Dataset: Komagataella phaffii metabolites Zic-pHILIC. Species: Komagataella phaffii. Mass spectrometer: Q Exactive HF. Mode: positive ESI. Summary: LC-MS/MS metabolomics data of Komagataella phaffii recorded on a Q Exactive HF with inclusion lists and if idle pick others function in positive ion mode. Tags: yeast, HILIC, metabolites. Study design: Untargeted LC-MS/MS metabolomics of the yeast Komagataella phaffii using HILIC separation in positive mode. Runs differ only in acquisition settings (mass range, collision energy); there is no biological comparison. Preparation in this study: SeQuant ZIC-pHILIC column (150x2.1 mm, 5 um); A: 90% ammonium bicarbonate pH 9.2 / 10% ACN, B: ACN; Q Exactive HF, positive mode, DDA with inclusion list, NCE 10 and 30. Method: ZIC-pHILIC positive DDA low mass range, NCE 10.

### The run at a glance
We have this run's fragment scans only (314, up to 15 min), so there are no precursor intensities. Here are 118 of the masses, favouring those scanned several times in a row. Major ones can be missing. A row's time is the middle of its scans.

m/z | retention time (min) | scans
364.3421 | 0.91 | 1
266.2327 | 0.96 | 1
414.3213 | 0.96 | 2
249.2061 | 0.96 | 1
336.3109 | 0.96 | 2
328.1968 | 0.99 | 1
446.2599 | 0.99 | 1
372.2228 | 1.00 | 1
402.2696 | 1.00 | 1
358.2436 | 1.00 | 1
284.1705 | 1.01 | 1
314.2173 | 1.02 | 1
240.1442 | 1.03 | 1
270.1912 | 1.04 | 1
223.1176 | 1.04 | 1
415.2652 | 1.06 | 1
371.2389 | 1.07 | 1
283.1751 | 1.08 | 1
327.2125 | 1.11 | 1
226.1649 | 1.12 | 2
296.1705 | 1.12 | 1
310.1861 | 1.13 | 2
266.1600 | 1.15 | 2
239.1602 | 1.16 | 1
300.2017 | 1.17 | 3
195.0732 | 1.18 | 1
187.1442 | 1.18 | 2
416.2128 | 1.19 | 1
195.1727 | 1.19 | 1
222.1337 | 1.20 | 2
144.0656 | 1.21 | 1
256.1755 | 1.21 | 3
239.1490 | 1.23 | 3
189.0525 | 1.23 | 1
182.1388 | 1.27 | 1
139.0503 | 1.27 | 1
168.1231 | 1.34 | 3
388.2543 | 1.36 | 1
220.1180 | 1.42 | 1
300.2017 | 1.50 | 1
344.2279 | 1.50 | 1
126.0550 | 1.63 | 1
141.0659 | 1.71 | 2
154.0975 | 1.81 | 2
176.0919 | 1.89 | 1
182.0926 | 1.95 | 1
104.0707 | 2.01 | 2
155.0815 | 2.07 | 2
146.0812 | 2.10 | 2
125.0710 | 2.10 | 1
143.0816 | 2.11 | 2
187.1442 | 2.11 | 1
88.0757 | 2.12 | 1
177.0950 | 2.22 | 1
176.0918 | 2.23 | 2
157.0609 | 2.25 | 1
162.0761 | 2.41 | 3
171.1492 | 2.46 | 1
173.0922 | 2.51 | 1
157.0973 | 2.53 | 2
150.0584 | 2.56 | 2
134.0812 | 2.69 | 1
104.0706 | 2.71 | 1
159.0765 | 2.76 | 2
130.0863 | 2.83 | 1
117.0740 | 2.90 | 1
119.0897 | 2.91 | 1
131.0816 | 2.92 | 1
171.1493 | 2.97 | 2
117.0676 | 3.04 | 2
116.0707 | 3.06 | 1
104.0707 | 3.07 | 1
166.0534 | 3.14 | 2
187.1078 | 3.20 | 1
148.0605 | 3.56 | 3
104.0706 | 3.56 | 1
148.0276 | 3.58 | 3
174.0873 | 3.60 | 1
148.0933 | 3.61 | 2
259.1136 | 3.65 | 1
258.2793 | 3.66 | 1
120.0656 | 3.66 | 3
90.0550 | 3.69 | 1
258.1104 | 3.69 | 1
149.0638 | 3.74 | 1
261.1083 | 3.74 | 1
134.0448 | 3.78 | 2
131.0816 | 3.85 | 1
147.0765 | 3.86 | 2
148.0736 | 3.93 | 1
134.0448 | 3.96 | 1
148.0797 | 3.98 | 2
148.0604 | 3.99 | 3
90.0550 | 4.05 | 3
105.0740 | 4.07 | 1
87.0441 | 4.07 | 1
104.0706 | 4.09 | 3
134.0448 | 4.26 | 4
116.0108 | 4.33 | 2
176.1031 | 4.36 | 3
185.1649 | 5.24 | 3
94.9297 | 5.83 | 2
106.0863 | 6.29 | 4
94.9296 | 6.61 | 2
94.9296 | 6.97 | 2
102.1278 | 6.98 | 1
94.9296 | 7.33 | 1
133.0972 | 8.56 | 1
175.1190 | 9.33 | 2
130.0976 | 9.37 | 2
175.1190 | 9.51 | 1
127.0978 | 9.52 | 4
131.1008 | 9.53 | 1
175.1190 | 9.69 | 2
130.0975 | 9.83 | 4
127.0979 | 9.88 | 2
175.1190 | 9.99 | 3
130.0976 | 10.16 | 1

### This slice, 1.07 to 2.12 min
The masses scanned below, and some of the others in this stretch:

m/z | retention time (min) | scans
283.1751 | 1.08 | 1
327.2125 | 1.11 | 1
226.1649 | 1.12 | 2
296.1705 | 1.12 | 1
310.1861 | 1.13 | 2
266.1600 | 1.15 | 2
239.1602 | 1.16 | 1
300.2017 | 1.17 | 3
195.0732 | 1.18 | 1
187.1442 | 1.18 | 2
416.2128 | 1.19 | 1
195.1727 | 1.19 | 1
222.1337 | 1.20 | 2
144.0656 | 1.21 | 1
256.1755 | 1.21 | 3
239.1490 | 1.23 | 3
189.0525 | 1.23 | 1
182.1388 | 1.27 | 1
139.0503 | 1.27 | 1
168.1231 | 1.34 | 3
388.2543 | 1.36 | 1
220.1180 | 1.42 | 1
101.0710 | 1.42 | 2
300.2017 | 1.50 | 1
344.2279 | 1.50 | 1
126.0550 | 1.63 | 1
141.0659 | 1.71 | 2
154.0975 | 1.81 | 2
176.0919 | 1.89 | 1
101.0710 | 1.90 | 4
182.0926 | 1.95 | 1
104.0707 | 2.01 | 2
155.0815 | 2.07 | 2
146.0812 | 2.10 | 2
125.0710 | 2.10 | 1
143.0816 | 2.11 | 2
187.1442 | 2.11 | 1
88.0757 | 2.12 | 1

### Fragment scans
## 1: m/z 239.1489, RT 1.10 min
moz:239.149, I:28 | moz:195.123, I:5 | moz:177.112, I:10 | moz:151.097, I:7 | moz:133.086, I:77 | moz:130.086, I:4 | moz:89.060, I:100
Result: Composition C10H23O6+; not identified further. Estimated probability 1.00. Class: Organooxygen compounds.
Fragment ions:
  89.060 = C4H9O2+
  133.086 = C6H13O3+
  151.097 = C6H15O4+ (loss of C4H8O2)
  177.112 = C8H17O4+ (loss of C2H6O2)
  195.123 = C8H19O5+ (loss of C2H4O)
  239.149 = C10H23O6+ precursor

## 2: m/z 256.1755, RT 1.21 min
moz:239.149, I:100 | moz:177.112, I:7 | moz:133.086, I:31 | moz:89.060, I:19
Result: pentaethylene glycol, OCCOCCOCCOCCOCCO; C10H22O6, [M+NH4]+. No standard was run. Estimated probability 0.90. Class: Organooxygen compounds.
Fragment ions:
  89.060 = C4H9O2+
  133.086 = C6H13O3+
  177.112 = C8H17O4+
  239.149 = C10H23O6+ (loss of NH3)
Chance of each structure for C10H22O6 [M+NH4]+:
  pentaethylene glycol, OCCOCCOCCOCCOCCO 0.90
  not listed 0.10

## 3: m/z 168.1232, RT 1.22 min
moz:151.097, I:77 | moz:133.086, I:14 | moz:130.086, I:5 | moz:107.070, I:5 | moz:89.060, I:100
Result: [M+NH4]+ of C6H14O4, probably Triethylene glycol, OCCOCCOCCO. Estimated probability 0.81. Class: Organooxygen compounds.
Fragment ions:
  89.060 = C4H9O2+
  107.070 = C4H11O3+ (loss of C2H7NO)
  133.086 = C6H13O3+ (loss of H2O + NH3)
  151.097 = C6H15O4+ (loss of NH3)
Chance of each structure for C6H14O4 [M+NH4]+:
  Triethylene glycol, OCCOCCOCCO 0.81
  not listed 0.19

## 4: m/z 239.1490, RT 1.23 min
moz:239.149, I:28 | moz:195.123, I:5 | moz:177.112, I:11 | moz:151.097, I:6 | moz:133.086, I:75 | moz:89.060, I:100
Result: Appears at about the same time as scan 2, and together they fit one molecule, C10H22O6, as [M+NH4]+ there and [M+H]+ here. The ion is then C10H23O6+.
Fragment ions:
  89.060 = C4H9O2+
  133.086 = C6H13O3+
  151.097 = C6H15O4+ (loss of C4H8O2)
  177.112 = C8H17O4+ (loss of C2H6O2)
  195.123 = C8H19O5+ (loss of C2H4O)
  239.149 = C10H23O6+ precursor

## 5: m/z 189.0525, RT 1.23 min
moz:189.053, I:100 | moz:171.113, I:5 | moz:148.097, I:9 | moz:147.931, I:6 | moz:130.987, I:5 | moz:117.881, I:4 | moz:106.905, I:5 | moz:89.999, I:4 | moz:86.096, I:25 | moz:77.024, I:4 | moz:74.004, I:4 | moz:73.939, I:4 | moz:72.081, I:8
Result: Low-mass fragments fit 72.081 C4H10N+. No formula scored well. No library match.

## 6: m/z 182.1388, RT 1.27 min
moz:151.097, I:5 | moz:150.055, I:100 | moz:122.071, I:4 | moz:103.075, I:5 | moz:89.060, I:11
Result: Best ion formula, uncertain: C7H20NO4+. This spectrum alone may not be enough to confirm it. Much of the strong signal is not assigned to this ion.

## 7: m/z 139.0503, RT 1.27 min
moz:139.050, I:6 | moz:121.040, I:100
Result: Likely formula C6H6N2O2 ([M+H]+, ion C6H7N2O2+). Estimated probability 0.98.
Fragment ions:
  121.040 = C6H5N2O+ (loss of H2O)
  139.050 = C6H7N2O2+ precursor
Chance of each structure for C6H6N2O2 [M+H]+:
  2-aminonicotinic acid, Nc1ncccc1C(=O)O 0.29
  Urocanic acid, O=C(O)C=Cc1cnc[nH]1 0.08
  not listed 0.63

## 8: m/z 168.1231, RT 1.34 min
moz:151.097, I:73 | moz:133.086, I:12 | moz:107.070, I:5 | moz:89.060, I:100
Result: [M+NH4]+ of C6H14O4, probably Triethylene glycol, OCCOCCOCCO. Estimated probability 0.81. Class: Organooxygen compounds.
Fragment ions:
  89.060 = C4H9O2+
  107.070 = C4H11O3+ (loss of C2H7NO)
  133.086 = C6H13O3+ (loss of H2O + NH3)
  151.097 = C6H15O4+ (loss of NH3)
Chance of each structure for C6H14O4 [M+NH4]+:
  Triethylene glycol, OCCOCCOCCO 0.81
  not listed 0.19

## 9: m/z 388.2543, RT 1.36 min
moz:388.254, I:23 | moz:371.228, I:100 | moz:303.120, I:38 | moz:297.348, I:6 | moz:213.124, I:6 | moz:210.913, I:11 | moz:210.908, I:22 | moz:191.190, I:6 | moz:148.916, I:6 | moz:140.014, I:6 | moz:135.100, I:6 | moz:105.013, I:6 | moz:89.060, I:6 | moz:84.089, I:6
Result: [M+NH4]+ of C16H34O9; best candidate, uncertain: Octaethylene glycol, OCCOCCOCCOCCOCCOCCOCCOCCO. Estimated probability 0.70.
Fragment ions:
  89.060 = C4H9O2+
  371.228 = C16H35O9+ (loss of NH3)
  388.254 = C16H38NO9+ precursor
Chance of each structure for C16H34O9 [M+NH4]+:
  Octaethylene glycol, OCCOCCOCCOCCOCCOCCOCCOCCO 0.70
  not listed 0.30

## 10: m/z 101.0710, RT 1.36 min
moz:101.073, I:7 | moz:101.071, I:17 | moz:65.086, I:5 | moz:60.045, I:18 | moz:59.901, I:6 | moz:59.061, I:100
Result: Likely formula C4H8N2O ([M+H]+, ion C4H9N2O+). Estimated probability 0.98. Class: Carboxylic acids and derivatives.
Fragment ions:
  59.061 = C2H7N2+ (loss of C2H2O)
  60.045 = C2H6NO+ (loss of C2H3N)
  101.071 = C4H9N2O+ precursor

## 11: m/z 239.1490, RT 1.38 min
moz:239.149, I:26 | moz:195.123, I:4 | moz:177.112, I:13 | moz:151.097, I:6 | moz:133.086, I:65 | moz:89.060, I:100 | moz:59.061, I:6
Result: Comes out with scan 2, and together they fit one molecule, C10H22O6, as [M+NH4]+ there and [M+H]+ here. [M+H]+ of C10H22O6, probably pentaethylene glycol, OCCOCCOCCOCCOCCO. Estimated probability 0.90. Class: Organooxygen compounds.
Fragment ions:
  89.060 = C4H9O2+
  133.086 = C6H13O3+
  151.097 = C6H15O4+ (loss of C4H8O2)
  177.112 = C8H17O4+ (loss of C2H6O2)
  195.123 = C8H19O5+ (loss of C2H4O)
  239.149 = C10H23O6+ precursor
Chance of each structure for C10H22O6 [M+H]+:
  pentaethylene glycol, OCCOCCOCCOCCOCCO 0.90
  not listed 0.10

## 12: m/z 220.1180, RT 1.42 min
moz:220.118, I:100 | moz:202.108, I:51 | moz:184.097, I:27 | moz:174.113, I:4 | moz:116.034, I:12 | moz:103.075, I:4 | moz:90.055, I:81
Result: Level 2: pantothenic acid | C9H17NO5 | [M+H]+ | O=C(O)CCNC(=O)C(O)C(C)(C)CO. Belongs to Organooxygen compounds.
Fragment ions:
  90.055 = C3H8NO2+
  103.075 = C5H11O2+
  116.034 = C4H6NO3+
  174.113 = C8H16NO3+ (loss of CH2O2)
  184.097 = C9H14NO3+ (loss of 2 H2O)
  202.108 = C9H16NO4+ (loss of H2O)
  220.118 = C9H18NO5+ precursor

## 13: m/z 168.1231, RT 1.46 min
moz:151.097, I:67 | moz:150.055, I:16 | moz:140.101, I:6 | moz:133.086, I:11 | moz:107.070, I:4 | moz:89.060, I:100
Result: [M+NH4]+ of C6H14O4, probably Triethylene glycol, OCCOCCOCCO. Estimated probability 0.80. Class: Organooxygen compounds.
Fragment ions:
  89.060 = C4H9O2+
  107.070 = C4H11O3+ (loss of C2H7NO)
  133.086 = C6H13O3+ (loss of H2O + NH3)
  151.097 = C6H15O4+ (loss of NH3)
Chance of each structure for C6H14O4 [M+NH4]+:
  Triethylene glycol, OCCOCCOCCO 0.80
  not listed 0.20

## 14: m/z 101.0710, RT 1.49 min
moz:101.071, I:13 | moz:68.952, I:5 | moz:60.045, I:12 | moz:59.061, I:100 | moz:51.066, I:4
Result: Likely formula C4H8N2O ([M+H]+, ion C4H9N2O+). Estimated probability 0.80.
Fragment ions:
  59.061 = C2H7N2+ (loss of C2H2O)
  60.045 = C2H6NO+ (loss of C2H3N)
  101.071 = C4H9N2O+ precursor

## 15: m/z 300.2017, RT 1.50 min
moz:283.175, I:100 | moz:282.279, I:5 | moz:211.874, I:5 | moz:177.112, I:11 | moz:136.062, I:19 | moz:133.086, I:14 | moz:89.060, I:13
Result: Tentatively Hexaethylene glycol, OCCOCCOCCOCCOCCOCCO or a related isomer (C12H26O7, [M+NH4]+). Estimated probability 0.54.
Fragment ions:
  89.060 = C4H9O2+
  133.086 = C6H13O3+
  283.175 = C12H27O7+ (loss of NH3)
Chance of each structure for C12H26O7 [M+NH4]+:
  Hexaethylene glycol, OCCOCCOCCOCCOCCOCCO 0.34
  not listed 0.66

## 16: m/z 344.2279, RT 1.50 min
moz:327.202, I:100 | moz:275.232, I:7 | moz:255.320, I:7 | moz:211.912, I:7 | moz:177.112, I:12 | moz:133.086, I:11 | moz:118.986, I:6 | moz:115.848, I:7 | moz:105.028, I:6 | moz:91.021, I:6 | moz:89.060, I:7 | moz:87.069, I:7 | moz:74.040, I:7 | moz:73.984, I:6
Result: [M+NH4]+ of C14H30O8; probably heptaethylene glycol, OCCOCCOCCOCCOCCOCCOCCO or a near isomer. Estimated probability 0.82.
Fragment ions:
  89.060 = C4H9O2+
  133.086 = C6H13O3+
  177.112 = C8H17O4+
  327.202 = C14H31O8+ (loss of NH3)
Chance of each structure for C14H30O8 [M+NH4]+:
  heptaethylene glycol, OCCOCCOCCOCCOCCOCCOCCO 0.45
  not listed 0.55

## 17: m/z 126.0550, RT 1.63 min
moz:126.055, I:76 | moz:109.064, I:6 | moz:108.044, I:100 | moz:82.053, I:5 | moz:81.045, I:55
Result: Losses from the precursor: H2O to 108.044. Low-mass fragments fit 108.044 C6H6NO+, 81.045 C4H5N2+. No formula scored well. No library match.

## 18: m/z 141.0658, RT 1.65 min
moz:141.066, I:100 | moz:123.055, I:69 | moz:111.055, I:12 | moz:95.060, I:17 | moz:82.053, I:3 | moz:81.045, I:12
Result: Likely formula C6H8N2O2 ([M+H]+, ion C6H9N2O2+). Estimated probability 0.97.
Fragment ions:
  81.045 = C4H5N2+ (loss of C2H4O2)
  95.060 = C5H7N2+ (loss of CH2O2)
  111.055 = C5H7N2O+ (loss of CH2O)
  123.055 = C6H7N2O+ (loss of H2O)
  141.066 = C6H9N2O2+ precursor
Chance of each structure for C6H8N2O2 [M+H]+:
  2-hydroxy-3-(1H-imidazol-5-yl)propanal, O=CC(O)Cc1cnc[nH]1 0.41
  imidazole propionate, O=C(O)CCc1c[nH]cn1 0.03
  not listed 0.56

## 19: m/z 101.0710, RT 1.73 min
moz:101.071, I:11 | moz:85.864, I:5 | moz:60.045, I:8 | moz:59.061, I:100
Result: Likely formula C4H8N2O ([M+H]+, ion C4H9N2O+). Estimated probability 0.77.
Fragment ions:
  59.061 = C2H7N2+ (loss of C2H2O)
  60.045 = C2H6NO+ (loss of C2H3N)
  101.071 = C4H9N2O+ precursor

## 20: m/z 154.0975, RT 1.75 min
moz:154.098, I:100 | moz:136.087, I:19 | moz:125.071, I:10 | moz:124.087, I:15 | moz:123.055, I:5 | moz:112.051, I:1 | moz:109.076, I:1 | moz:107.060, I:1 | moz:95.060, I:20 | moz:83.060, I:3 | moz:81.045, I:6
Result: Likely formula C7H11N3O ([M+H]+, ion C7H12N3O+). Estimated probability 0.96.
Fragment ions:
  81.045 = C4H5N2+ (loss of C3H7NO)
  83.060 = C4H7N2+ (loss of C3H5NO)
  95.060 = C5H7N2+ (loss of C2H5NO)
  107.060 = C6H7N2+ (loss of CH5NO)
  109.076 = C6H9N2+ (loss of CH3NO)
  112.051 = C4H6N3O+ (loss of C3H6)
  123.055 = C6H7N2O+ (loss of CH5N)
  124.087 = C6H10N3+ (loss of CH2O)
  125.071 = C6H9N2O+ (loss of CH3N)
  136.087 = C7H10N3+ (loss of H2O)
  154.098 = C7H12N3O+ precursor
Chance of each structure for C7H11N3O [M+H]+:
  3-(1H-imidazol-5-yl)-2-(methylamino)propanal, CNC(C=O)Cc1cnc[nH]1 (in silico) 0.13
  not listed 0.87

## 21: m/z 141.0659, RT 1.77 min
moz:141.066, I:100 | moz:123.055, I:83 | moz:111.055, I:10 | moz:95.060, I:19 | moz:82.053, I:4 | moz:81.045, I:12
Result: Likely formula C6H8N2O2 ([M+H]+, ion C6H9N2O2+). Estimated probability 0.97.
Fragment ions:
  81.045 = C4H5N2+ (loss of C2H4O2)
  95.060 = C5H7N2+ (loss of CH2O2)
  111.055 = C5H7N2O+ (loss of CH2O)
  123.055 = C6H7N2O+ (loss of H2O)
  141.066 = C6H9N2O2+ precursor
Chance of each structure for C6H8N2O2 [M+H]+:
  2-hydroxy-3-(1H-imidazol-5-yl)propanal, O=CC(O)Cc1cnc[nH]1 0.41
  imidazole propionate, O=C(O)CCc1c[nH]cn1 0.03
  not listed 0.56

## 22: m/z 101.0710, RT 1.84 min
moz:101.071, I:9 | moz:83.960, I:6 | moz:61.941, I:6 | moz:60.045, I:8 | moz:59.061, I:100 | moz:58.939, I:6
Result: Composition C4H9N2O+; not identified further. Estimated probability 0.99.
Fragment ions:
  59.061 = C2H7N2+ (loss of C2H2O)
  60.045 = C2H6NO+ (loss of C2H3N)
  101.071 = C4H9N2O+ precursor

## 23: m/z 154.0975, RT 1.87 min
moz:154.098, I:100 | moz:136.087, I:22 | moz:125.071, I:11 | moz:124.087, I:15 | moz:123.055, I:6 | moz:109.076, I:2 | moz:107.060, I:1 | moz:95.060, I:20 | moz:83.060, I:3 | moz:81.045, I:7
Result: Likely formula C7H11N3O ([M+H]+, ion C7H12N3O+). Estimated probability 0.96.
Fragment ions:
  81.045 = C4H5N2+ (loss of C3H7NO)
  83.060 = C4H7N2+ (loss of C3H5NO)
  95.060 = C5H7N2+ (loss of C2H5NO)
  107.060 = C6H7N2+ (loss of CH5NO)
  109.076 = C6H9N2+ (loss of CH3NO)
  123.055 = C6H7N2O+ (loss of CH5N)
  124.087 = C6H10N3+ (loss of CH2O)
  125.071 = C6H9N2O+ (loss of CH3N)
  136.087 = C7H10N3+ (loss of H2O)
  154.098 = C7H12N3O+ precursor
Chance of each structure for C7H11N3O [M+H]+:
  3-(1H-imidazol-5-yl)-2-(methylamino)propanal, CNC(C=O)Cc1cnc[nH]1 (in silico) 0.13
  not listed 0.87

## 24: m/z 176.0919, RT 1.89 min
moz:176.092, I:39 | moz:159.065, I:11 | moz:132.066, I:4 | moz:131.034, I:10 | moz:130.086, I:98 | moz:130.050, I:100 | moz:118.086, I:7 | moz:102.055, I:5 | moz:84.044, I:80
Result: [M+H]+ of C7H13NO4, probably Poly(gamma-ethyl L-glutamate), CCOC(=O)CCC(N)C(=O)O. Estimated probability 0.76. Class: Carboxylic acids and derivatives.
Fragment ions:
  84.044 = C4H6NO+ (loss of C3H8O3)
  102.055 = C4H8NO2+ (loss of C3H6O2)
  118.086 = C5H12NO2+ (loss of C2H2O2)
  130.050 = C5H8NO3+ (loss of C2H6O)
  130.086 = C6H12NO2+ (loss of CH2O2)
  131.034 = C5H7O4+ (loss of C2H7N)
  132.066 = C5H10NO3+ (loss of C2H4O)
  159.065 = C7H11O4+ (loss of NH3)
  176.092 = C7H14NO4+ precursor
Chance of each structure for C7H13NO4 [M+H]+:
  Poly(gamma-ethyl L-glutamate), CCOC(=O)CCC(N)C(=O)O 0.76
  not listed 0.24

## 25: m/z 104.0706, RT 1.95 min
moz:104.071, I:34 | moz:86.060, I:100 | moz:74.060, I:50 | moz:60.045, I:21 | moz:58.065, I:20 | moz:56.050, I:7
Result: Likely formula C4H9NO2 ([M+H]+, ion C4H10NO2+). Estimated probability 0.96.
Fragment ions:
  56.050 = C3H6N+ (loss of CH4O2)
  58.065 = C3H8N+ (loss of CH2O2)
  60.045 = C2H6NO+ (loss of C2H4O)
  74.060 = C3H8NO+ (loss of CH2O)
  86.060 = C4H8NO+ (loss of H2O)
  104.071 = C4H10NO2+ precursor
Chance of each structure for C4H9NO2 [M+H]+:
  [3-(hydroxymethyl)aziridin-2-yl]methanol, OCC1NC1CO 0.06
  2-(2-hydroxyethylamino)acetaldehyde, O=CCNCCO 0.05
  not listed 0.89

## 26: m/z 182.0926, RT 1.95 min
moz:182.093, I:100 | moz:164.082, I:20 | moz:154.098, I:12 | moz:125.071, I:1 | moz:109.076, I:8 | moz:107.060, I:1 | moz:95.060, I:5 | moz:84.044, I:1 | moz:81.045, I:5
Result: Likely formula C8H11N3O2 ([M+H]+, ion C8H12N3O2+). Estimated probability 0.99.
Fragment ions:
  81.045 = C4H5N2+
  84.044 = C4H6NO+ (loss of C4H6N2O)
  95.060 = C5H7N2+ (loss of C3H5NO2)
  107.060 = C6H7N2+ (loss of C2H5NO2)
  109.076 = C6H9N2+ (loss of C2H3NO2)
  125.071 = C6H9N2O+ (loss of C2H3NO)
  154.098 = C7H12N3O+ (loss of CO)
  164.082 = C8H10N3O+ (loss of H2O)
  182.093 = C8H12N3O2+ precursor

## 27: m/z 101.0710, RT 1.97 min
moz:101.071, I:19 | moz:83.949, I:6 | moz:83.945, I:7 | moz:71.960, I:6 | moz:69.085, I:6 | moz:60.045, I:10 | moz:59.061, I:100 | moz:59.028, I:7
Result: Likely formula C4H8N2O ([M+H]+, ion C4H9N2O+). Estimated probability 0.96. Class: Carboxylic acids and derivatives.
Fragment ions:
  59.061 = C2H7N2+ (loss of C2H2O)
  60.045 = C2H6NO+ (loss of C2H3N)
  101.071 = C4H9N2O+ precursor

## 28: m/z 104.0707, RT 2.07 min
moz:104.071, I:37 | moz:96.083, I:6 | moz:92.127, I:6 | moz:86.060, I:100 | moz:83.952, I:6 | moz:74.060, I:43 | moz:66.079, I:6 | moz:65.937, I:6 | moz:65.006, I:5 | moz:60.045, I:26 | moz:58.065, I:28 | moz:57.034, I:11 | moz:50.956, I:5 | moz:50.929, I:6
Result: [M+H]+ of C4H9NO2, probably 3-aminoisobutanoic acid, CC(CN)C(=O)O. Estimated probability 0.74.
Fragment ions:
  57.034 = C3H5O+ (loss of CH5NO)
  58.065 = C3H8N+ (loss of CH2O2)
  60.045 = C2H6NO+ (loss of C2H4O)
  74.060 = C3H8NO+ (loss of CH2O)
  86.060 = C4H8NO+ (loss of H2O)
  104.071 = C4H10NO2+ precursor
Chance of each structure for C4H9NO2 [M+H]+:
  3-aminoisobutanoic acid, CC(CN)C(=O)O 0.74
  not listed 0.26

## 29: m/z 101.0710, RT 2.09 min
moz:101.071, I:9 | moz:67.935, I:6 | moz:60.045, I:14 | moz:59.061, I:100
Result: Likely formula C4H8N2O ([M+H]+, ion C4H9N2O+). Estimated probability 0.79.
Fragment ions:
  59.061 = C2H7N2+ (loss of C2H2O)
  60.045 = C2H6NO+ (loss of C2H3N)
  101.071 = C4H9N2O+ precursor

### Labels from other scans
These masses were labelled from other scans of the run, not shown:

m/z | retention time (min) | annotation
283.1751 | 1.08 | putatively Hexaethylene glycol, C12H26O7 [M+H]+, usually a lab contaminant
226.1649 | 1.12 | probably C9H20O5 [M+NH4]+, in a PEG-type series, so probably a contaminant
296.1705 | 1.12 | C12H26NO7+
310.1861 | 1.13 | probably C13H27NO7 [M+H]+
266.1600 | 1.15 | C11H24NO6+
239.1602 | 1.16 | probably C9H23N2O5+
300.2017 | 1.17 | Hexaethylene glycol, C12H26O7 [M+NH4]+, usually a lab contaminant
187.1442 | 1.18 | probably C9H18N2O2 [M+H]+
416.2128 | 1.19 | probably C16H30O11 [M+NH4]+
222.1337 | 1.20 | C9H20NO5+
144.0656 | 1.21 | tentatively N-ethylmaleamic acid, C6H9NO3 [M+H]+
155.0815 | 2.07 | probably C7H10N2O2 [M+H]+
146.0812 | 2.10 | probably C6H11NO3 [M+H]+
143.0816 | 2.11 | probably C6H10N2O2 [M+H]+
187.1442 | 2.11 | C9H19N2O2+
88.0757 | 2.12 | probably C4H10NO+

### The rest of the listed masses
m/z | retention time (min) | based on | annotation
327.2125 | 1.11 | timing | probably [M+NH4]+ of the molecule that gives 310.1861 (C13H27NO7)
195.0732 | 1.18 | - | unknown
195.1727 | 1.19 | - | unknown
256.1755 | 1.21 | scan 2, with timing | probably [M+NH4]+ of the molecule that gives 239.1490 (likely pentaethylene glycol), usually a lab contaminant
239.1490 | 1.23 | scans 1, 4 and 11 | likely pentaethylene glycol, C10H22O6 [M+H]+, usually a lab contaminant
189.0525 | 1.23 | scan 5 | unknown
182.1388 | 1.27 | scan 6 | tentatively C7H20NO4+ (the spectrum may be mixed), in a PEG-type series, so probably a contaminant
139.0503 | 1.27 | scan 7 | probably C6H6N2O2 [M+H]+
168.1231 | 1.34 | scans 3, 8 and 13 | likely Triethylene glycol, C6H14O4 [M+NH4]+, usually a lab contaminant
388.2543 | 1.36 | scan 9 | tentatively Octaethylene glycol, C16H34O9 [M+NH4]+, usually a lab contaminant
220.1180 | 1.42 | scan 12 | putatively pantothenic acid, C9H17NO5 [M+H]+
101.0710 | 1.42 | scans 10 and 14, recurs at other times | probably C4H8N2O [M+H]+ (perhaps background, or a peak's tail)
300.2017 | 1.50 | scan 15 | tentatively Hexaethylene glycol or an isomer, C12H26O7 [M+NH4]+, usually a lab contaminant
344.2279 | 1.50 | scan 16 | likely heptaethylene glycol or an isomer, C14H30O8 [M+NH4]+, usually a lab contaminant
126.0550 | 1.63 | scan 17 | unknown
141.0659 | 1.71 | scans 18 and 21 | probably C6H8N2O2 [M+H]+
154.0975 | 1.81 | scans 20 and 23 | probably C7H11N3O [M+H]+
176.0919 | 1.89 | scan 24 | likely Poly(gamma-ethyl L-glutamate), C7H13NO4 [M+H]+
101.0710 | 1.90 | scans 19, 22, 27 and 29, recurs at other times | probably C4H8N2O [M+H]+ (perhaps background, or a peak's tail)
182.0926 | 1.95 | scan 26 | probably C8H11N3O2 [M+H]+
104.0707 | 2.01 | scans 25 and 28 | likely 3-aminoisobutanoic acid, C4H9NO2 [M+H]+
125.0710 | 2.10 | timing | probably [M+H-H2O]+ of the molecule that gives 143.0816 (C6H10N2O2)

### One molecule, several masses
- At 1.13 min, 2 masses probably come from one molecule, C13H27NO7: 310.1861 [M+H]+ and 327.2125 [M+NH4]+.
- At 1.23 min, 2 masses probably come from one molecule, likely pentaethylene glycol (C10H22O6), usually a lab contaminant: 239.1490 [M+H]+ and 256.1755 [M+NH4]+.
- At 2.11 min, 2 masses probably come from one molecule, C6H10N2O2: 143.0816 [M+H]+ and 125.0710 [M+H-H2O]+.